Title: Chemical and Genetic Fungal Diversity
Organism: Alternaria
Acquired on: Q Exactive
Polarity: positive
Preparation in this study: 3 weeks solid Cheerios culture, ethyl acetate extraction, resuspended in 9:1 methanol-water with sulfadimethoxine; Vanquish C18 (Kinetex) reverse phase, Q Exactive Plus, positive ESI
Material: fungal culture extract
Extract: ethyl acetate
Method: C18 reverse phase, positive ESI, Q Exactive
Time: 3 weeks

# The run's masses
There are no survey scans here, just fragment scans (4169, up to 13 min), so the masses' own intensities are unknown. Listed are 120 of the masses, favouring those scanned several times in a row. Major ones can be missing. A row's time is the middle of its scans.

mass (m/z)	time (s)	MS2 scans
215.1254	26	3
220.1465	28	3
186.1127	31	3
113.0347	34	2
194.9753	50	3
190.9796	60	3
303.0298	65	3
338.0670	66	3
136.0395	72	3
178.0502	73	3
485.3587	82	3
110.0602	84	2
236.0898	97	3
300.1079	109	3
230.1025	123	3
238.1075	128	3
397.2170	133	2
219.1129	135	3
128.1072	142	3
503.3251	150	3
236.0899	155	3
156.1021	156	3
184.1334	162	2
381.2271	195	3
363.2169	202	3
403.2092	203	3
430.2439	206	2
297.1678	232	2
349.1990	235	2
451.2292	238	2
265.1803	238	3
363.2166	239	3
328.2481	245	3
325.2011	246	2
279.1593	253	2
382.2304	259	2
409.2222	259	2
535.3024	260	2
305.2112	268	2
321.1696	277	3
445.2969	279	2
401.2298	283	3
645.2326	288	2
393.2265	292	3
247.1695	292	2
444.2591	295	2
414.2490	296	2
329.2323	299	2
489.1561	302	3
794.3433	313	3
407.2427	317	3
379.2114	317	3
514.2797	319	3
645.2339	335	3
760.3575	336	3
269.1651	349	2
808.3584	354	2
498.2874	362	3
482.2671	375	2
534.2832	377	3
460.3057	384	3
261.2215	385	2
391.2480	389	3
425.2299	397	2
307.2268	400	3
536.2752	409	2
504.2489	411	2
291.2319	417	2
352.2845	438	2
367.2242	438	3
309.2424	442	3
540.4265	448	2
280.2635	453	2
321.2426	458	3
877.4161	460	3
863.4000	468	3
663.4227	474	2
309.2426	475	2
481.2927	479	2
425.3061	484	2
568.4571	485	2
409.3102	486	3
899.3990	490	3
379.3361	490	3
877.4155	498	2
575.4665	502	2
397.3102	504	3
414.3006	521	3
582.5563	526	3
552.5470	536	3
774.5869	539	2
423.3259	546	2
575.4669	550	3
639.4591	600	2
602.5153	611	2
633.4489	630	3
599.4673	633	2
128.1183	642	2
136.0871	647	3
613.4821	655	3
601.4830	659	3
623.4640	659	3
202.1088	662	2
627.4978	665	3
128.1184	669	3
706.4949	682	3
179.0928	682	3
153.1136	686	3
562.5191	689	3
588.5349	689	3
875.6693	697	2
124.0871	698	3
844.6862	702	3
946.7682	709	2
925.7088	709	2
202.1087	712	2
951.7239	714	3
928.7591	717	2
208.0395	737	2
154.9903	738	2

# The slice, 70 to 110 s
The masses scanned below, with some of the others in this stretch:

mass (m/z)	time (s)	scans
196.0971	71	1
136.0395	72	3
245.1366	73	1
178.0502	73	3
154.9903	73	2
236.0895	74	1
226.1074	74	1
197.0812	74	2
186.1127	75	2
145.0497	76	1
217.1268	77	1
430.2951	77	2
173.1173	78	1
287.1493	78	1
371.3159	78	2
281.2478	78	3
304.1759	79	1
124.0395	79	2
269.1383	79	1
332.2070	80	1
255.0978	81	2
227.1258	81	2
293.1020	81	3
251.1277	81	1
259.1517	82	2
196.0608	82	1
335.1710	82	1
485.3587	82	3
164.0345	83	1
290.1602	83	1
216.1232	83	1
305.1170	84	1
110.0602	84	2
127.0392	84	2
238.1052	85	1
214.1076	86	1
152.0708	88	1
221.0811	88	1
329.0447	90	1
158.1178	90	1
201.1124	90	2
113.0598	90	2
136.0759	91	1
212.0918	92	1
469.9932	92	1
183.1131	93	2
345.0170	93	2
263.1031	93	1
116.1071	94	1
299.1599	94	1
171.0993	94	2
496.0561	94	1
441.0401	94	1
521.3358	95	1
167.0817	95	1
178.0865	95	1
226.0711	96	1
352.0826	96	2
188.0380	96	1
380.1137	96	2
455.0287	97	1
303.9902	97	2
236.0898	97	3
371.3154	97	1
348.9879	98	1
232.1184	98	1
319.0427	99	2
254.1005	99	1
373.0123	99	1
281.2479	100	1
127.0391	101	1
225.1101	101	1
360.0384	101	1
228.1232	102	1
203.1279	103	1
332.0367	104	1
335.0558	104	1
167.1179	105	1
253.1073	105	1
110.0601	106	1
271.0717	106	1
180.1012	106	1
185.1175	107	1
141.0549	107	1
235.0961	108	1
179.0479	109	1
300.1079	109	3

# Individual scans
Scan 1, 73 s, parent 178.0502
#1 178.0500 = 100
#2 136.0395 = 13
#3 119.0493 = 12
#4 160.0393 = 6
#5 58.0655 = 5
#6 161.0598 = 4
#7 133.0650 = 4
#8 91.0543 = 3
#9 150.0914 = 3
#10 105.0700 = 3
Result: Ion C9H8NO3+, likely [M+H]+ of C9H7NO3; structure open. A better scan would help confirm this. (p = 0.85).
Ranked candidates for C9H7NO3 [M+H]+: 4,6-dihydroxy-1H-quinolin-2-one, O=c1cc(O)c2cc(O)ccc2[nH]1: 11% | other: 89%
Annotated peaks: 91.0543: C7H7+ | 119.0493: C8H7O+ | 136.0395: C7H6NO2+ | 160.0393: C9H6NO2+ | 178.0500: precursor

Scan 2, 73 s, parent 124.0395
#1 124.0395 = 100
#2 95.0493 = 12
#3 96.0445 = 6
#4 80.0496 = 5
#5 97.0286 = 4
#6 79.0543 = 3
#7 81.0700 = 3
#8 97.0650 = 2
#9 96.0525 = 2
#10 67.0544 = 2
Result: Ion formula C6H6NO2+; adduct and structure open. A better scan would help confirm this.

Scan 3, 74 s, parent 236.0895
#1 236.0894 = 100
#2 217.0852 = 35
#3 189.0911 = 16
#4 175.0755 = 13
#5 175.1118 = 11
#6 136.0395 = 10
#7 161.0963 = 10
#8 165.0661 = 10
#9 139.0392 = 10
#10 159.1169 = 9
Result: Ion formula C10H15NNaO4+; adduct and structure open. This ion alone may not settle the call.

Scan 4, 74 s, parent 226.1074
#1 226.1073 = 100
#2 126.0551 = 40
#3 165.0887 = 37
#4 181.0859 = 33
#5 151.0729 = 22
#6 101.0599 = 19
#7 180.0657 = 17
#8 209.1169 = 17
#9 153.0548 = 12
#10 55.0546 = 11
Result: Ion C11H16NO4+, likely [M+H]+ of C11H15NO4; structure open. (p = 0.86).
Annotated peaks: 55.0546: C4H7+ | 101.0599: C5H9O2+ | 126.0551: C6H8NO2+ | 153.0548: C8H9O3+ | 180.0657: C9H10NO3+ | 181.0859: C10H13O3+ | 226.1073: precursor

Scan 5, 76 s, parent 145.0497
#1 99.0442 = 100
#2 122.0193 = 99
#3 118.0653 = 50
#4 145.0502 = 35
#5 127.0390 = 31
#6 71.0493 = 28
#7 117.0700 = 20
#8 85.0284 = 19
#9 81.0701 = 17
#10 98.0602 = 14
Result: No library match. No confident formula. Losses from the precursor: H2O to 127.0390, CH2O2 to 99.0442, C2H4O2 to 85.0284, C2H2O3 to 71.0493. Low-mass fragments fit 127.0390 C6H7O3+, 99.0442 C5H7O2+, 85.0284 C4H5O2+, 71.0493 C4H7O+.

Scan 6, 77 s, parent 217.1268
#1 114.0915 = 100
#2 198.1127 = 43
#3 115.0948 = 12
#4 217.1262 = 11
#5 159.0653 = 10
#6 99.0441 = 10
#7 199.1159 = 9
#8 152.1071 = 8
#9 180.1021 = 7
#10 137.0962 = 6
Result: Ion C10H18NO4+, likely [M+H]+ of C10H17NO4; structure open. What was isolated is the M+1 isotope of that ion. (p = 0.87)

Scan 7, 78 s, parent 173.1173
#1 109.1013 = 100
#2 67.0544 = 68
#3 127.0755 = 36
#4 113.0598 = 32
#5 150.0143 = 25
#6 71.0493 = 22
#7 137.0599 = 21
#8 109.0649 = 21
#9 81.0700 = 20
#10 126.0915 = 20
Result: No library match. No confident formula. Losses from the precursor: C2H6O to 127.0755, CH2O2 + H2O to 109.1013. Low-mass fragments fit 127.0755 C7H11O2+, 126.0915 C7H12NO+, 113.0598 C6H9O2+, 109.1013 C8H13+, 81.0700 C6H9+, 71.0493 C4H7O+, 67.0544 C5H7+.

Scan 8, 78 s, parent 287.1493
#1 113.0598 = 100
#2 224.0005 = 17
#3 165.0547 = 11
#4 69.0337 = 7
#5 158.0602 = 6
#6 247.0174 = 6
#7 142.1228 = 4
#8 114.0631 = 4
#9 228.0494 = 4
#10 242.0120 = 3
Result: Tentatively C=C(C)C(=O)OCCOCCOCCOC(=O)C(=C)C (C14H22O6, [M+H]+). A better scan would help confirm this. (p = 0.59).
Ranked candidates for C14H22O6 [M+H]+: C=C(C)C(=O)OCCOCCOCCOC(=O)C(=C)C: 59% | other: 41%
Annotated peaks: 69.0337: C4H5O+ | 113.0598: C6H9O2+

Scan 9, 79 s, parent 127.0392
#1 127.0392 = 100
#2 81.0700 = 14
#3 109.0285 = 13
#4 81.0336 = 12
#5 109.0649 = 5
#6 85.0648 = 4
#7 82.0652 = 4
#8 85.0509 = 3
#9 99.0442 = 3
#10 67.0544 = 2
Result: Ion formula C6H7O3+; adduct and structure open. (p = 1.00).
Annotated peaks: 81.0336: C5H5O+ | 99.0442: C5H7O2+ | 109.0285: C6H5O2+ | 127.0392: precursor

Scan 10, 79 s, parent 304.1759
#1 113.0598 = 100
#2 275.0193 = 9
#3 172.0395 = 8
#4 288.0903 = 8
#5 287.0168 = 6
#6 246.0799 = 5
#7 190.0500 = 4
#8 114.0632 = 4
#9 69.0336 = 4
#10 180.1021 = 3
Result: Comes out with scan 8, and the two masses fit one molecule, C14H22O6, as [M+H]+ there and [M+NH4]+ here. The ion is then C14H26NO6+.
Annotated peaks: 113.0598: C6H9O2+

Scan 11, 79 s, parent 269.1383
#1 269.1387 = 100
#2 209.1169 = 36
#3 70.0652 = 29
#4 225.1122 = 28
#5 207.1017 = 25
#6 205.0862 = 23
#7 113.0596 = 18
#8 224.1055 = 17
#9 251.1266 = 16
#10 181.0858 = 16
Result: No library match. No confident formula. Losses from the precursor: C2H4O2 to 209.1169. Low-mass fragments fit 113.0596 C6H9O2+, 70.0652 C4H8N+. Often a marker: 70.0652 (proline immonium); isomers are possible.

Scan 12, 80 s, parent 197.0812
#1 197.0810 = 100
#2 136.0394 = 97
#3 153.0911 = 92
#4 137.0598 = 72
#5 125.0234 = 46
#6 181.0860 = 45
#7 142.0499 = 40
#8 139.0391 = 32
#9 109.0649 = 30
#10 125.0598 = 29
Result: Ion formula C10H13O4+; adduct and structure open. (p = 0.99).
Annotated peaks: 109.0649: C7H9O+ | 125.0234: C6H5O3+ | 125.0598: C7H9O2+ | 137.0598: C8H9O2+ | 139.0391: C7H7O3+ | 153.0911: C9H13O2+ | 197.0810: precursor

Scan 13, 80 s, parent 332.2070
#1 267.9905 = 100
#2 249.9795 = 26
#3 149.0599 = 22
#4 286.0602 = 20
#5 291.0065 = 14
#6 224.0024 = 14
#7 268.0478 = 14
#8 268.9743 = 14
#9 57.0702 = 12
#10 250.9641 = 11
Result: Best ion formula, uncertain: C16H30NO6+. A better scan would help confirm this. Some main peaks are unassigned, so the spectrum may be mixed.

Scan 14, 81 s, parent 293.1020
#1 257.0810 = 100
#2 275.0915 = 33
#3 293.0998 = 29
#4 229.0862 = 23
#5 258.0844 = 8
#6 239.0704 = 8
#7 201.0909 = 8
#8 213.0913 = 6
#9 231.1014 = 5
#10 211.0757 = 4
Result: Level 3: C15H16O6 | [M+H]+ | Altenuene or isomer | COc1cc(O)c2c(c1)C1=CC(O)C(O)CC1(C)OC2=O.
Annotated peaks: 201.0909: C13H13O2+ | 211.0757: C14H11O2+ | 213.0913: C14H13O2+ | 229.0862: C14H13O3+ | 231.1014: C14H15O3+ | 239.0704: C15H11O3+ | 257.0810: C15H13O4+ | 275.0915: C15H15O5+ | 293.0998: precursor

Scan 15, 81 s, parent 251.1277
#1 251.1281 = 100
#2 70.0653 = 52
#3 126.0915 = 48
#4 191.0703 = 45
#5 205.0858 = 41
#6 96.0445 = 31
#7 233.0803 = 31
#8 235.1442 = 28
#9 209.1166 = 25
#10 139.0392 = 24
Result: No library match. No confident formula. Losses from the precursor: C2H2O to 209.1166, C2H6O to 205.0858. Low-mass fragments fit 139.0392 C7H7O3+, 126.0915 C7H12NO+, 70.0653 C4H8N+. Often a marker: 70.0653 (proline immonium); isomers are possible.

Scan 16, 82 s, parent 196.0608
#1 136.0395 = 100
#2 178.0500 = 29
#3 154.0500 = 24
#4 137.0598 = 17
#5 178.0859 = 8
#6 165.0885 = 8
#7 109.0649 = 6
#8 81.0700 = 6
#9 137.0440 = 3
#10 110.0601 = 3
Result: Ion C9H10NO4+, likely [M+H]+ of C9H9NO4; structure open. (p = 1.00).
Ranked candidates for C9H9NO4 [M+H]+: 4-acetamidosalicylic acid, CC(=O)Nc1ccc(C(=O)O)c(O)c1: 9% | N-Acetyl Mesalazine, CC(=O)Nc1ccc(O)c(C(=O)O)c1: 7% | 3-Acetamido-4-hydroxybenzoic acid, CC(=O)Nc1cc(C(=O)O)ccc1O: 3% | other: 81%
Annotated peaks: 81.0700: C6H9+ | 109.0649: C7H9O+ | 136.0395: C7H6NO2+ | 137.0598: C8H9O2+ | 154.0500: C7H8NO3+ | 178.0500: C9H8NO3+

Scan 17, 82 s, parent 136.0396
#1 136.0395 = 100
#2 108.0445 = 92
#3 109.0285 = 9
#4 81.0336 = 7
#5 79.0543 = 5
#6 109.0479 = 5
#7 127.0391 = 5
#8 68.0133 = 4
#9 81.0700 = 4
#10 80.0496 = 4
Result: Ion formula C7H6NO2+; adduct and structure open. May be an in-source fragment. (p = 0.98).
Annotated peaks: 68.0133: C3H2NO+ | 80.0496: C5H6N+ | 81.0336: C5H5O+ | 108.0445: C6H6NO+ | 109.0285: C6H5O2+ | 136.0395: precursor

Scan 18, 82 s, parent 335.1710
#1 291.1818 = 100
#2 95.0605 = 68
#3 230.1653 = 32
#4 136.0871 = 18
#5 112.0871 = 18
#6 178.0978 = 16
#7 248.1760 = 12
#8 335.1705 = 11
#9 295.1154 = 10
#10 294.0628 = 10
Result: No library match. Tentative formulas, best first: C16H23N4O4+ 0.14. Losses from the precursor: CO2 to 291.1818. Low-mass fragments fit 136.0871 C7H10N3+, 112.0871 C5H10N3+, 95.0605 C5H7N2+.

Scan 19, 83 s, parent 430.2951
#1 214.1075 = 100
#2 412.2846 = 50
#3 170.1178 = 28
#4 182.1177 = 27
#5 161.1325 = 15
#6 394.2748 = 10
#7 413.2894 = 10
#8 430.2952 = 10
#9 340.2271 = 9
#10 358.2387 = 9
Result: C26H39NO4, [M+H]+, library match (level 2). SMILES CCC(C)c1c(O)c(C(=O)C2C3C(C)CC(C)CC3C=CC2C2(C)OC2C)c(O)n1C.
Annotated peaks: 161.1325: C12H17+ | 170.1178: C9H16NO2+ | 182.1177: C10H16NO2+ | 214.1075: C10H16NO4+ | 340.2271: C22H30NO2+ | 358.2387: C22H32NO3+ | 394.2748: C26H36NO2+ | 412.2846: C26H38NO3+ | 430.2952: precursor

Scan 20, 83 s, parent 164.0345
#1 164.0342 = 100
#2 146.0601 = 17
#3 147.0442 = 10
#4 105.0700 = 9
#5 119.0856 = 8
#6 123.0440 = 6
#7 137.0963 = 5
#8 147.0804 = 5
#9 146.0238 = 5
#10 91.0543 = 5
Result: Ion formula C8H6NO3+; adduct and structure open. May be an in-source fragment.

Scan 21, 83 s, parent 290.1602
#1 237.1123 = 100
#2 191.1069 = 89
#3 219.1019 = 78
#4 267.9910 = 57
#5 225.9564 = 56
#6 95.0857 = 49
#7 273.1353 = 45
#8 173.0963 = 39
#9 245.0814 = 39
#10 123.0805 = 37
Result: Ion formula C13H24NO6+; adduct and structure open. (p = 0.99).
Annotated peaks: 95.0857: C7H11+ | 123.0805: C8H11O+ | 173.0963: C12H13O+ | 191.1069: C12H15O2+ | 219.1019: C13H15O3+ | 237.1123: C13H17O4+

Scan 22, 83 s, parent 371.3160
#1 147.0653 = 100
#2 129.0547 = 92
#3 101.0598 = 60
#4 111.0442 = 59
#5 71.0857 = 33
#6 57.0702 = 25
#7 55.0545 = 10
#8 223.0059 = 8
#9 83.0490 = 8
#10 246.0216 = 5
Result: [M+H]+, C22H42O4, CCCCC(CC)COC(=O)CCCCC(=O)OCC(CC)CCCC, Di(2-ethylhexyl) adipate [level 2].
Annotated peaks: 55.0545: C4H7+ | 57.0702: C4H9+ | 71.0857: C5H11+ | 83.0490: C5H7O+ | 101.0598: C5H9O2+ | 111.0442: C6H7O2+ | 129.0547: C6H9O3+ | 147.0653: C6H11O4+

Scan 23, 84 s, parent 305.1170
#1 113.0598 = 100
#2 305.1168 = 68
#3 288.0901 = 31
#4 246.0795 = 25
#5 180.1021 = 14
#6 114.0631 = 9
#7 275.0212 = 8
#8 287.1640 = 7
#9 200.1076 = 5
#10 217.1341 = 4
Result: Best ion formula, uncertain: C12H21N2O5S+. (p = 0.59).
Annotated peaks: 113.0598: C6H9O2+ | 180.1021: C10H14NO2+ | 246.0795: C10H16NO4S+ | 288.0901: C12H18NO5S+ | 305.1168: precursor

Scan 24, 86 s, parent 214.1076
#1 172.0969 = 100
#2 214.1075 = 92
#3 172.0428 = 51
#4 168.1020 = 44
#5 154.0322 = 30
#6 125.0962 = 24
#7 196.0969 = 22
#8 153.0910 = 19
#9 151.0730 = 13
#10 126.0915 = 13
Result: Ion formula C10H16NO4+; adduct and structure open. (p = 1.00).
Annotated peaks: 125.0962: C8H13O+ | 126.0915: C7H12NO+ | 153.0910: C9H13O2+ | 168.1020: C9H14NO2+ | 172.0969: C8H14NO3+ | 196.0969: C10H14NO3+ | 214.1075: precursor

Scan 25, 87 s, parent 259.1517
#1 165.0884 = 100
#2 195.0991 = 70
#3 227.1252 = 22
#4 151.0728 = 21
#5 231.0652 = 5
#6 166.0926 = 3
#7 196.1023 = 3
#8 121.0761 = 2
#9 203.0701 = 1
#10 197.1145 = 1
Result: Ion C9H19N6O3+, likely [M+H]+ of C9H18N6O3; structure open. (p = 0.97). Likely class: Triazines.
Ranked candidates for C9H18N6O3 [M+H]+: COCNc1nc(NCOC)nc(NCOC)n1: 45% | COCNc1nc(N)nc(N(COC)COC)n1: 24% | other: 31%
Annotated peaks: 165.0884: C6H9N6+ | 195.0991: C7H11N6O+ | 227.1252: C8H15N6O2+

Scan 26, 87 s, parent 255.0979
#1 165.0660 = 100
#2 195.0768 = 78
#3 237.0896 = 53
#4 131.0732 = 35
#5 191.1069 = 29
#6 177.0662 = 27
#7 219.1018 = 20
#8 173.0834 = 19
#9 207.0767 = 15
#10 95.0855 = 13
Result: Ion formula C11H15N2O5+; adduct and structure open. (p = 1.00).
Annotated peaks: 95.0855: C7H11+ | 131.0732: C9H9N+• | 165.0660: C8H9N2O2+ | 177.0662: C9H9N2O2+ | 195.0768: C9H11N2O3+ | 207.0767: C10H11N2O3+

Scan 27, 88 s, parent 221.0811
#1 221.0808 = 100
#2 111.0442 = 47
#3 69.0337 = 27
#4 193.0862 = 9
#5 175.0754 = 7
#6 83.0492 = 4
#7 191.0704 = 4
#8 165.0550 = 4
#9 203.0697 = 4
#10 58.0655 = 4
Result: Ion formula C12H13O4+; adduct and structure open. (p = 0.99).
Annotated peaks: 69.0337: C4H5O+ | 83.0492: C5H7O+ | 111.0442: C6H7O2+ | 165.0550: C9H9O3+ | 175.0754: C11H11O2+ | 191.0704: C11H11O3+ | 193.0862: C11H13O3+ | 203.0697: C12H11O3+ | 221.0808: precursor

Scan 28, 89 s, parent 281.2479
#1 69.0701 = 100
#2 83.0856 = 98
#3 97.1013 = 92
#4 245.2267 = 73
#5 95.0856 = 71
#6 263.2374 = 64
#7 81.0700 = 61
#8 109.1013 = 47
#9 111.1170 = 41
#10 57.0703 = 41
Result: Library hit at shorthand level: FA 18:2 | C18H32O2 | [M+H]+. Double-bond position and branching are not determined.
Annotated peaks: 57.0703: C4H9+ | 69.0701: C5H9+ | 81.0700: C6H9+ | 83.0856: C6H11+ | 95.0856: C7H11+ | 97.1013: C7H13+ | 109.1013: C8H13+ | 111.1170: C8H15+ | 245.2267: C18H29+ | 263.2374: C18H31O+

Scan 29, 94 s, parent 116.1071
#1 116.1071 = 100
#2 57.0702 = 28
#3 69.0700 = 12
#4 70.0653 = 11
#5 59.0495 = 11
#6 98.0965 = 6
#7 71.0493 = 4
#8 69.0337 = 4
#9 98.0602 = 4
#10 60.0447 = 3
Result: Ion formula C6H14NO+; adduct and structure open. (p = 1.00).
Annotated peaks: 57.0702: C4H9+ | 59.0495: C3H7O+ | 60.0447: C2H6NO+ | 69.0700: C5H9+ | 70.0653: C4H8N+ | 71.0493: C4H7O+ | 98.0965: C6H12N+ | 116.1071: precursor

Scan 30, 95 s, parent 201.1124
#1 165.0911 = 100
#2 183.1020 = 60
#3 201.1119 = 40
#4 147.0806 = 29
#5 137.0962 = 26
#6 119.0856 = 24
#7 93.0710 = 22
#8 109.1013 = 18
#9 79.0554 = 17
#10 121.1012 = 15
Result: Ion formula C10H17O4+; adduct and structure open. (p = 1.00).
Annotated peaks: 109.1013: C8H13+ | 119.0856: C9H11+ | 137.0962: C9H13O+ | 147.0806: C10H11O+ | 165.0911: C10H13O2+ | 183.1020: C10H15O3+ | 201.1119: precursor

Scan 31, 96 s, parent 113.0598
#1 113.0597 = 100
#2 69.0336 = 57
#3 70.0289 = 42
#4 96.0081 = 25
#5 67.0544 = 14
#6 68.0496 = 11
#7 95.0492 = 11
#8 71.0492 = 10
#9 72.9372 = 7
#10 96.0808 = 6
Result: Ion formula C6H9O2+; adduct and structure open. (p = 1.00).
Ranked candidates for C6H10O3 [M+H-H2O]+: (Hydroxyethyl)methacrylate, C=C(C)C(=O)OCCO: 14% | other: 86%
Annotated peaks: 67.0544: C5H7+ | 69.0336: C4H5O+ | 71.0492: C4H7O+ | 95.0492: C6H7O+ | 113.0597: precursor

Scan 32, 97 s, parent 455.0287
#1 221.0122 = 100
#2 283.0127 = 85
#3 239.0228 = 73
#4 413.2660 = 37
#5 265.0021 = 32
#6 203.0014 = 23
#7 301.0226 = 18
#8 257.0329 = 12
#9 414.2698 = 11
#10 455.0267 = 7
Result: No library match. Tentative formulas, best first: C18H15O12S+ 0.57. Assuming C18H15O12S+: fragment formulas: 265.0021 C8H9O8S+, 221.0122 C7H9O6S+, 203.0014 C7H7O5S+.

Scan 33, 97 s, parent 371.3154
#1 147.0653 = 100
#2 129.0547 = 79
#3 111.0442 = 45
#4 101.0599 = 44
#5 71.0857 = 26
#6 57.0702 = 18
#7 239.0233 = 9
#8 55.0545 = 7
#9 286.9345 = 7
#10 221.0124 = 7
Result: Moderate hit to Di(2-ethylhexyl) adipate, C(CCCC(=O)OCC(CC)CCCC)C(=O)OCC(CC)CCCC; C22H42O4 as [M+H]+. The formula is firmer than the structure.
Annotated peaks: 55.0545: C4H7+ | 57.0702: C4H9+ | 71.0857: C5H11+ | 101.0599: C5H9O2+ | 111.0442: C6H7O2+ | 129.0547: C6H9O3+ | 147.0653: C6H11O4+

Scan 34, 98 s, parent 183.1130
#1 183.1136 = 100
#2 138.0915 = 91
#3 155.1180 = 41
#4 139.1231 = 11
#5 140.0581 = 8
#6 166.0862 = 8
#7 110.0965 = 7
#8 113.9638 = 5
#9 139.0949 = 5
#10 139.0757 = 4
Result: Ion C9H15N2O2+, likely [M+H]+ of C9H14N2O2; structure open. (p = 0.80).
Annotated peaks: 110.0965: C7H12N+ | 138.0915: C8H12NO+ | 139.0757: C8H11O2+ | 139.1231: C8H15N2+ | 155.1180: C8H15N2O+ | 166.0862: C9H12NO2+ | 183.1136: precursor

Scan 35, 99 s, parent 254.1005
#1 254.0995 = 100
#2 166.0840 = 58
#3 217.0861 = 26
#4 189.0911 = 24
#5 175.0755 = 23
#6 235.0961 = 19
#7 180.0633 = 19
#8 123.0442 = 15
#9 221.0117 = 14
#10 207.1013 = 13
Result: Ion formula C10H17NNaO5+; adduct and structure open. This ion alone may not settle the call.

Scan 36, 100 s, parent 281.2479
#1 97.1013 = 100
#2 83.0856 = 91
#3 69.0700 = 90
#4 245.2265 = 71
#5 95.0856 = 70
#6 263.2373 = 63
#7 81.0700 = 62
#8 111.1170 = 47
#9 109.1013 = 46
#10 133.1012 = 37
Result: C18H32O2, seen as [M+H]+: FA 18:2.
Annotated peaks: 69.0700: C5H9+ | 81.0700: C6H9+ | 83.0856: C6H11+ | 95.0856: C7H11+ | 97.1013: C7H13+ | 109.1013: C8H13+ | 111.1170: C8H15+ | 133.1012: C10H13+ | 245.2265: C18H29+ | 263.2373: C18H31O+

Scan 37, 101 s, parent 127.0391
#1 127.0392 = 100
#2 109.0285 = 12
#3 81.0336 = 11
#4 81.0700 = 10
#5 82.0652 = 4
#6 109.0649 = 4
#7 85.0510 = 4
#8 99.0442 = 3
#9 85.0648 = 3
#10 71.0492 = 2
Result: Ion formula C6H7O3+; adduct and structure open. (p = 1.00).
Annotated peaks: 71.0492: C4H7O+ | 81.0336: C5H5O+ | 99.0442: C5H7O2+ | 109.0285: C6H5O2+ | 127.0392: precursor

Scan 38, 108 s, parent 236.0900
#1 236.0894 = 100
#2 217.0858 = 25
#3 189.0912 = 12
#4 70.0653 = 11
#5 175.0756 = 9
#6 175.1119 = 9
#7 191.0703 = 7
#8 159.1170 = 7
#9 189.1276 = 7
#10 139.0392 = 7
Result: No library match. No confident formula. Low-mass fragments fit 139.0392 C7H7O3+, 70.0653 C4H8N+. Often a marker: 70.0653 (proline immonium); isomers are possible.

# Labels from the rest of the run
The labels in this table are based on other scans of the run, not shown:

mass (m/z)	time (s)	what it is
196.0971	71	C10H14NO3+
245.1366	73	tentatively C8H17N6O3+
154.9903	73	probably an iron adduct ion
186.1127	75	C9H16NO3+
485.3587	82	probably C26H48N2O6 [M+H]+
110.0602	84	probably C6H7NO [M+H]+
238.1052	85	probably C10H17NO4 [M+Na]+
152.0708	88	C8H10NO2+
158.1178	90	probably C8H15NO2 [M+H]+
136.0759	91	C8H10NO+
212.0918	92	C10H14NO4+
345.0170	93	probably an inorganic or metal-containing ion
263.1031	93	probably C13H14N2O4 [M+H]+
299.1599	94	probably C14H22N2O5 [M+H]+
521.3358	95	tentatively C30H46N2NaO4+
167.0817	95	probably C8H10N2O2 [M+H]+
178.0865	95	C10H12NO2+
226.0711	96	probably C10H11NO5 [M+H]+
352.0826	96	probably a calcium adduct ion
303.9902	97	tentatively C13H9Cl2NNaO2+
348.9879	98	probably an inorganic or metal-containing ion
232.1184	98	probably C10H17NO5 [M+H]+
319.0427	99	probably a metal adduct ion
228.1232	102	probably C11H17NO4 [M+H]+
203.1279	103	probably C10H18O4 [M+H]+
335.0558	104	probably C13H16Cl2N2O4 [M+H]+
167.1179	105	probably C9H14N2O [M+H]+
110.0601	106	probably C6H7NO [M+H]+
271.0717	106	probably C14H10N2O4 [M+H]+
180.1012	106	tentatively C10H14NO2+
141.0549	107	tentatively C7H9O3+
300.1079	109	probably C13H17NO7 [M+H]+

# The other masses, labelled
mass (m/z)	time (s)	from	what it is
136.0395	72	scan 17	C7H6NO2+
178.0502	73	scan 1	probably C9H7NO3 [M+H]+
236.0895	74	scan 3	probably C10H15NNaO4+
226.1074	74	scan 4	probably C11H15NO4 [M+H]+
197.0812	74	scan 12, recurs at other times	C10H13O4+ (perhaps background, or a peak's tail)
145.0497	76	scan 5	unknown
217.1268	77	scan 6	perhaps an isotope peak of C10H18NO4+
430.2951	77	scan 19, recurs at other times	putatively CCC(C)c1c(O)c(C(=O)C2C3C(C)CC(C)CC3C=CC2C2(C)OC2C)c(O)n1C, C26H39NO4 [M+H]+ (perhaps background, or a peak's tail)
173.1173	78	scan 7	unknown
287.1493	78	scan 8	tentatively C=C(C)C(=O)OCCOCCOCCOC(=O)C(=C)C, C14H22O6 [M+H]+, usually a lab contaminant
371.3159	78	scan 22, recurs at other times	putatively Di(2-ethylhexyl) adipate, C22H42O4 [M+H]+, usually a lab contaminant (perhaps background, or a peak's tail)
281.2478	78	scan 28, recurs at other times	putatively FA 18:2, C18H32O2 [M+H]+ (perhaps background, or a peak's tail)
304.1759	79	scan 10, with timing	probably [M+NH4]+ of the molecule that gives 287.1493 (tentatively C=C(C)C(=O)OCCOCCOCCOC(=O)C(=C)C), usually a lab contaminant
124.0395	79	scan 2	probably C6H6NO2+
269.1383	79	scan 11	unknown
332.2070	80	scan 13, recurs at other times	tentatively C16H30NO6+ (the spectrum may be mixed) (perhaps background, or a peak's tail)
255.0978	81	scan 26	C11H15N2O5+
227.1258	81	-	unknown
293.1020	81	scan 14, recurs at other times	tentatively Altenuene or an isomer, C15H16O6 [M+H]+ (perhaps background, or a peak's tail)
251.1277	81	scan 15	unknown
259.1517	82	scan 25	probably C9H18N6O3 [M+H]+
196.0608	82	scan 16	probably C9H9NO4 [M+H]+
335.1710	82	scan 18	unknown
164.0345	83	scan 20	probably C8H6NO3+
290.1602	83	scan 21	C13H24NO6+
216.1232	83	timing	probably [M+H]+ of the molecule that gives 238.1052 (C10H17NO4)
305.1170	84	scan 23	tentatively C12H21N2O5S+
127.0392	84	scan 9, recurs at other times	C6H7O3+ (perhaps background, or a peak's tail)
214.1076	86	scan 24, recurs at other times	C10H16NO4+ (perhaps background, or a peak's tail)
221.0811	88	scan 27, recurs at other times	C12H13O4+ (perhaps background, or a peak's tail)
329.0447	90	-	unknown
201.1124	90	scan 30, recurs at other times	C10H17O4+ (perhaps background, or a peak's tail)
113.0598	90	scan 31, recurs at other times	C6H9O2+ (perhaps background, or a peak's tail)
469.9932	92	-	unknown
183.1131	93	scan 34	probably C9H14N2O2 [M+H]+
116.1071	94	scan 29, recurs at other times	C6H14NO+ (perhaps background, or a peak's tail)
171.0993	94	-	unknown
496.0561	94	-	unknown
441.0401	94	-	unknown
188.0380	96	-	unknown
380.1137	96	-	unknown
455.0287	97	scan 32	unknown
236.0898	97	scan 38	unknown
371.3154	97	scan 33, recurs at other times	tentatively Di(2-ethylhexyl) adipate or an isomer, C22H42O4 [M+H]+, usually a lab contaminant (perhaps background, or a peak's tail)
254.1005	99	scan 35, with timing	probably [M+Na]+ of the molecule that gives 232.1184 (C10H17NO5)
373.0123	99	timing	probably [M+K]+ of the molecule that gives 335.0558 (C13H16Cl2N2O4)
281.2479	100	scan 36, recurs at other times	putatively FA 18:2, C18H32O2 [M+H]+ (perhaps background, or a peak's tail)
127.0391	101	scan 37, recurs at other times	C6H7O3+ (perhaps background, or a peak's tail)
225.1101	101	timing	probably [M+Na]+ of the molecule that gives 203.1279 (C10H18O4)
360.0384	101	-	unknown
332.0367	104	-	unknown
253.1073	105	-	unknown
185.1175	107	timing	probably [M+H-H2O]+ of the molecule that gives 203.1279 (C10H18O4)
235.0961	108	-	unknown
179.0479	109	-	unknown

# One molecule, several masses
- At 78 s, 2 masses probably come from one molecule, tentatively C=C(C)C(=O)OCCOCCOCCOC(=O)C(=C)C (C14H22O6), usually a lab contaminant: 287.1493 [M+H]+ and 304.1759 [M+NH4]+.
- At 85 s, 2 masses probably come from one molecule, C10H17NO4: 238.1052 [M+Na]+ and 216.1232 [M+H]+.
- At 98 s, 2 masses probably come from one molecule, C10H17NO5: 232.1184 [M+H]+ and 254.1005 [M+Na]+.
- At 103 s, 3 masses probably come from one molecule, C10H18O4: 203.1279 [M+H]+, 225.1101 [M+Na]+ and 185.1175 [M+H-H2O]+.
- At 104 s, 2 masses probably come from one molecule, C13H16Cl2N2O4: 335.0558 [M+H]+ and 373.0123 [M+K]+.